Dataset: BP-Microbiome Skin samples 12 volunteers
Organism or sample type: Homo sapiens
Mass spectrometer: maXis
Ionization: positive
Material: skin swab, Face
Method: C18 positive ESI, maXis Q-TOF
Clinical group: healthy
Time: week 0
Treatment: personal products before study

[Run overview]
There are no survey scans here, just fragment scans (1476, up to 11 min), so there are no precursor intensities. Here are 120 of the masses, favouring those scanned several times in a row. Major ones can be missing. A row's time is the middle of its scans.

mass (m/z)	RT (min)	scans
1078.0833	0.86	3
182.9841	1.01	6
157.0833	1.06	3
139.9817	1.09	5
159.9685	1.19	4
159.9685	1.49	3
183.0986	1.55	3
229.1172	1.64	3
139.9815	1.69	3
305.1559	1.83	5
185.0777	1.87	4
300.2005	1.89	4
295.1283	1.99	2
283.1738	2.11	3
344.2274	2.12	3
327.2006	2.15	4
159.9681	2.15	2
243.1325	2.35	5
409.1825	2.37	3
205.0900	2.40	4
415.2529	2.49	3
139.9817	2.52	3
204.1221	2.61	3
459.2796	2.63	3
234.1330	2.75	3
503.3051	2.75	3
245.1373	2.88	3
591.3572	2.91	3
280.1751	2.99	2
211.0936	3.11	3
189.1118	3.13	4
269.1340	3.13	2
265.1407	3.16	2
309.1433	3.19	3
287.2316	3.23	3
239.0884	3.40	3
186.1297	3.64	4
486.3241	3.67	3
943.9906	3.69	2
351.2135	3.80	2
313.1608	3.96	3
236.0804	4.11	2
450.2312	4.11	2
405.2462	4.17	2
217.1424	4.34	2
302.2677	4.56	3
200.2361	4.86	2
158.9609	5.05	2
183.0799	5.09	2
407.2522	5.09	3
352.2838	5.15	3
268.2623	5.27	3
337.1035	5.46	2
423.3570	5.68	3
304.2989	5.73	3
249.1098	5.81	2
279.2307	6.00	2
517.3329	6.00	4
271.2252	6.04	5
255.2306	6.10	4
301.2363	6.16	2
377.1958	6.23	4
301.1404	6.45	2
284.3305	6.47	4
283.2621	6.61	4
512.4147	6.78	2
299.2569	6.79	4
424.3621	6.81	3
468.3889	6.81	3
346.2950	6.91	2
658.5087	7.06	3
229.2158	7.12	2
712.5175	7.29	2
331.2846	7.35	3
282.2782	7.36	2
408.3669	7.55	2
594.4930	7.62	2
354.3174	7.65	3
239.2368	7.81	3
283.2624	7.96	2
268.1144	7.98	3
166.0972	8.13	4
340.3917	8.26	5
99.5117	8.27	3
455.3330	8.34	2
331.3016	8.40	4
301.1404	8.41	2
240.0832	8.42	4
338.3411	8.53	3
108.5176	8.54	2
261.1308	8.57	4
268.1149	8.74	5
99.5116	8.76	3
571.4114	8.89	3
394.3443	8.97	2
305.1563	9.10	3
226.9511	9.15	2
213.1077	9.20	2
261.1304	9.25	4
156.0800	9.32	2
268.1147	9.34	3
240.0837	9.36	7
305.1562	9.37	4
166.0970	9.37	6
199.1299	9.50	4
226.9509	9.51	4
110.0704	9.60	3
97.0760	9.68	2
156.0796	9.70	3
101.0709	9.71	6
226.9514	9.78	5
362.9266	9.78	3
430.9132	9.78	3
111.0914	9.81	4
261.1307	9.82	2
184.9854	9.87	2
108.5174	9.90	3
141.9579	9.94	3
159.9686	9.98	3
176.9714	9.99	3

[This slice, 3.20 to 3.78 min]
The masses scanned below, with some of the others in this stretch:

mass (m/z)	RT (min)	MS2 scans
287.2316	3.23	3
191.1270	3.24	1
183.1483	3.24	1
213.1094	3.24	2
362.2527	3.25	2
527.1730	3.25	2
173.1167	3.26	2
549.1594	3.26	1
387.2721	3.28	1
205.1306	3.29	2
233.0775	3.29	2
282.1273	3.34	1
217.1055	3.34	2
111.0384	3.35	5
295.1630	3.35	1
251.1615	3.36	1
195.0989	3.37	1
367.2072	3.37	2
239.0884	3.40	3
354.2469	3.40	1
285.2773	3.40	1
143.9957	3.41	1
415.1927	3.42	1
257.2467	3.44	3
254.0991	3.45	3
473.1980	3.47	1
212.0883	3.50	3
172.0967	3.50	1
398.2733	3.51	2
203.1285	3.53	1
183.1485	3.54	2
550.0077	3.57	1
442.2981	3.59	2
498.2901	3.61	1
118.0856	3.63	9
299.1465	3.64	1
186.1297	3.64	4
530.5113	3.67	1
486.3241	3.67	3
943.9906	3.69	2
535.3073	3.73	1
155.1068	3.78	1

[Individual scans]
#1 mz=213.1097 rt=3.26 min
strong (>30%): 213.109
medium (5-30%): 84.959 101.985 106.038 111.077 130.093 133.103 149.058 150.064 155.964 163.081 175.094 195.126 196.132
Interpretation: The ion is C9H18NaO4+. Another ion of the same compound would help confirm this.

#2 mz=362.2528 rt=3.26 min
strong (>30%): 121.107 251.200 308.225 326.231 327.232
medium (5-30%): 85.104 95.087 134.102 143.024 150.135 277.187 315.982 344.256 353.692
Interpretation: Ion formula probably C18H36NO6+. A better scan would help confirm this. Much of the strong signal is not assigned to this ion.

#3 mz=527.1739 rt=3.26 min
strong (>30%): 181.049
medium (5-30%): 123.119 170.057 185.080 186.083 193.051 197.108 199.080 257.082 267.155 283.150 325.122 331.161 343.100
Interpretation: Ion formula probably C24H31O13+.
Fragment ions: 181.049 C9H9O4+; 185.080 C9H13O4+; 199.080 C6H15O7+; 257.082 C15H13O4+; 283.150 C22H19+; 343.100 C15H19O9+

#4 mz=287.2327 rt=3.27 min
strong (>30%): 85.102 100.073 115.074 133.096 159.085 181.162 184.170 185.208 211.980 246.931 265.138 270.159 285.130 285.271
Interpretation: Ion formula probably C15H31N2O3+. A better scan would help confirm this. Much of the strong signal is not assigned to this ion.

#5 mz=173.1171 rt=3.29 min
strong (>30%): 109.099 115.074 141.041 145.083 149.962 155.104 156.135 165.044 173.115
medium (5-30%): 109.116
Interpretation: Ion C9H17O3+, likely [M+H]+ of C9H16O3; structure open.

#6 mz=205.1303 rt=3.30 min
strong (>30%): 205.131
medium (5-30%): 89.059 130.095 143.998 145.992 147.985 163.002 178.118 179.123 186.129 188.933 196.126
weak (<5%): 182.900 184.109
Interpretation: Ion formula probably C10H18N2NaO+. A better scan would help confirm this.

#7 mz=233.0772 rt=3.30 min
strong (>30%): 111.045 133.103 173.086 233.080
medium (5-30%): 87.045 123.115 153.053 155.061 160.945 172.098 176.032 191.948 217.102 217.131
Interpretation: Ion formula probably C11H14NaO4+. Another ion of the same compound would help confirm this.

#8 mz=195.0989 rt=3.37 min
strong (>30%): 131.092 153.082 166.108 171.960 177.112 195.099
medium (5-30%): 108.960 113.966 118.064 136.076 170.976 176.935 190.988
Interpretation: Ion formula probably C9H16NaO3+. Another ion of the same compound would help confirm this. Much of the strong signal is not assigned to this ion.

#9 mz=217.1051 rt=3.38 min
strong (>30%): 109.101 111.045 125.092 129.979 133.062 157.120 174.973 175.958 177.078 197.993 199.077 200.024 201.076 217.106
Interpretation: Ion formula probably C10H17O5+. May be an in-source fragment. Much of the strong signal is not assigned to this ion.

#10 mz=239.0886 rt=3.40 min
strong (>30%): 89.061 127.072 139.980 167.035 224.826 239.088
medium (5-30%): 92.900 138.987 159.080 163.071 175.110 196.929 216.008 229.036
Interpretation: Ion formula probably C10H16NaO5+. Another ion of the same compound would help confirm this.

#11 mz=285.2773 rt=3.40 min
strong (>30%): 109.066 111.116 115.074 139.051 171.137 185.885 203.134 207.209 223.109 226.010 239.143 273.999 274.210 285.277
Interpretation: Ion formula probably C18H37O2+. A better scan would help confirm this. Much of the strong signal is not assigned to this ion.

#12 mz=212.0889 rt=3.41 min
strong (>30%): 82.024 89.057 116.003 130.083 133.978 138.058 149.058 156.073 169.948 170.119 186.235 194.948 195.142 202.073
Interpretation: Ion formula probably C8H15NNaO4+. Another ion of the same compound would help confirm this. Much of the strong signal is not assigned to this ion.

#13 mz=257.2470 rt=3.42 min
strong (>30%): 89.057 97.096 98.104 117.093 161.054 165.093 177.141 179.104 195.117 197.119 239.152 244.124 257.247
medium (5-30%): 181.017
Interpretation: Ion formula probably C16H33O2+. A better scan would help confirm this. Much of the strong signal is not assigned to this ion.

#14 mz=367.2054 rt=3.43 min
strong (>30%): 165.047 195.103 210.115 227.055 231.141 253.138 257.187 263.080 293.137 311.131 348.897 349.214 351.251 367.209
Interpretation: Ion formula probably C16H27N6O4+. A better scan would help confirm this. Much of the strong signal is not assigned to this ion.

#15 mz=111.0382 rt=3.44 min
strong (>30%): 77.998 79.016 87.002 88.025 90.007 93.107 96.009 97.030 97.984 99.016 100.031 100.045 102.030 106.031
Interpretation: Not annotated.

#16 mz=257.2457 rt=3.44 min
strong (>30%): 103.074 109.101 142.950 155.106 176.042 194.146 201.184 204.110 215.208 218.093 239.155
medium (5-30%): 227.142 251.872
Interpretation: Precursor loses C4H8 to 201.184.

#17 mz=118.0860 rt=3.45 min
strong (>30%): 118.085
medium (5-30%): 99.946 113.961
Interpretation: The ion is C5H12NO2+. A better scan would help confirm this.

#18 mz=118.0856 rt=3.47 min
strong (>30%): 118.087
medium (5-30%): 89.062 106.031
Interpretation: Ion formula probably C5H12NO2+. A better scan would help confirm this.

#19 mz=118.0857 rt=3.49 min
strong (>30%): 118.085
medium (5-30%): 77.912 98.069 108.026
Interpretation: Ion formula probably C5H12NO2+. A better scan would help confirm this.

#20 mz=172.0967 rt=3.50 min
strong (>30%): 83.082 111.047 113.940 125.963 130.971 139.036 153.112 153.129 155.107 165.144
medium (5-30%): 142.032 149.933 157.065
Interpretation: Ion formula probably C8H14NO3+. Another ion of the same compound would help confirm this. Much of the strong signal is not assigned to this ion.

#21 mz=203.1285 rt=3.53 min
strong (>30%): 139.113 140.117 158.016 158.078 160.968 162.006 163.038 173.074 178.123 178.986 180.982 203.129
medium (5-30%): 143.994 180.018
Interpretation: Ion formula probably C10H19O4+. A better scan would help confirm this. Much of the strong signal is not assigned to this ion.

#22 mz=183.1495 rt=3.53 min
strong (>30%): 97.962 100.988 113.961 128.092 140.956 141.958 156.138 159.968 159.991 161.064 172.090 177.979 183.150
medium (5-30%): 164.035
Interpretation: The ion is C10H19N2O+. A better scan would help confirm this. Much of the strong signal is not assigned to this ion.

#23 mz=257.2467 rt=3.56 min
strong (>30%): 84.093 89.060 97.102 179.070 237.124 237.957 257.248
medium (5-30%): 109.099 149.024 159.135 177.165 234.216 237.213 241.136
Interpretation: Ion formula probably C16H33O2+.

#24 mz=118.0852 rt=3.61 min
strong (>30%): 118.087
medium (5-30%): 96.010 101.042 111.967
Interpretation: Ion formula probably C5H12NO2+. A better scan would help confirm this.

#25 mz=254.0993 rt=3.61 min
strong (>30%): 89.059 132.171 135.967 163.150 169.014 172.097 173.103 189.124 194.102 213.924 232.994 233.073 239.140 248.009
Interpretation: Fragments with one fitting formula: 89.059 C4H9O2+. Often a marker: 89.059 (polyethylene glycol unit); isomers are possible.

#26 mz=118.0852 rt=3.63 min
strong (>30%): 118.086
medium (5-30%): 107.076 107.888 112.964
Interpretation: Ion formula probably C5H12NO2+. A better scan would help confirm this.

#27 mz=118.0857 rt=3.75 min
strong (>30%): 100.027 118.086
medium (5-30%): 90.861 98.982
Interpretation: Ion formula probably C5H12NO2+. A better scan would help confirm this.

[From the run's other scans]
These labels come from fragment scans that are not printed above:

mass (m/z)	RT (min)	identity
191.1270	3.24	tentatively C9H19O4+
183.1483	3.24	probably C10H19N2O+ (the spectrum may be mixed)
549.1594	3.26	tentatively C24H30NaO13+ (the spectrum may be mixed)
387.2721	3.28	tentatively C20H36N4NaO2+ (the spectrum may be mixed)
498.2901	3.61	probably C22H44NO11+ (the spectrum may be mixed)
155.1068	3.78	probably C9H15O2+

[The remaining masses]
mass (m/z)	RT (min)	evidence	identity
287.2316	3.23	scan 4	tentatively C15H31N2O3+ (the spectrum may be mixed)
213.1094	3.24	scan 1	probably C9H18NaO4+
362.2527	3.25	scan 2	tentatively C18H36NO6+ (the spectrum may be mixed)
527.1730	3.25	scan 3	tentatively C24H31O13+
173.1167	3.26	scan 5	probably C9H16O3 [M+H]+
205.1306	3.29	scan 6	tentatively C10H18N2NaO+
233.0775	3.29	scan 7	tentatively C11H14NaO4+
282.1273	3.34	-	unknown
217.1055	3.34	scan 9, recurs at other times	tentatively C10H17O5+ (the spectrum may be mixed) (perhaps background, or a peak's tail)
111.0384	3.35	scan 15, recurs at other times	unknown (perhaps background, or a peak's tail)
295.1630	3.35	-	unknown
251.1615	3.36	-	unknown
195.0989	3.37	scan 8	tentatively C9H16NaO3+ (the spectrum may be mixed)
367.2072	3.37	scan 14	tentatively C16H27N6O4+ (the spectrum may be mixed)
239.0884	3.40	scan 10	tentatively C10H16NaO5+
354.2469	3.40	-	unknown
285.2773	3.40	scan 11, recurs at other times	tentatively C18H37O2+ (the spectrum may be mixed) (perhaps background, or a peak's tail)
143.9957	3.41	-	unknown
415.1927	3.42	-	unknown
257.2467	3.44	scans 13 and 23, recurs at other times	tentatively C16H33O2+ (the spectrum may be mixed) (perhaps background, or a peak's tail)
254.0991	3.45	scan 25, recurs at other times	unknown (perhaps background, or a peak's tail)
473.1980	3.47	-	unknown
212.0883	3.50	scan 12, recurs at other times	tentatively C8H15NNaO4+ (the spectrum may be mixed) (perhaps background, or a peak's tail)
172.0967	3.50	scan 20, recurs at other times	tentatively C8H14NO3+ (the spectrum may be mixed) (perhaps background, or a peak's tail)
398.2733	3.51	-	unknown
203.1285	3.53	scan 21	tentatively C10H19O4+ (the spectrum may be mixed)
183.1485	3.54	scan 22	probably C10H19N2O+ (the spectrum may be mixed)
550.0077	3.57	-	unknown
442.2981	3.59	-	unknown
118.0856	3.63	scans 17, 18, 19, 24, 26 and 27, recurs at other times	probably C5H12NO2+ (perhaps background, or a peak's tail)
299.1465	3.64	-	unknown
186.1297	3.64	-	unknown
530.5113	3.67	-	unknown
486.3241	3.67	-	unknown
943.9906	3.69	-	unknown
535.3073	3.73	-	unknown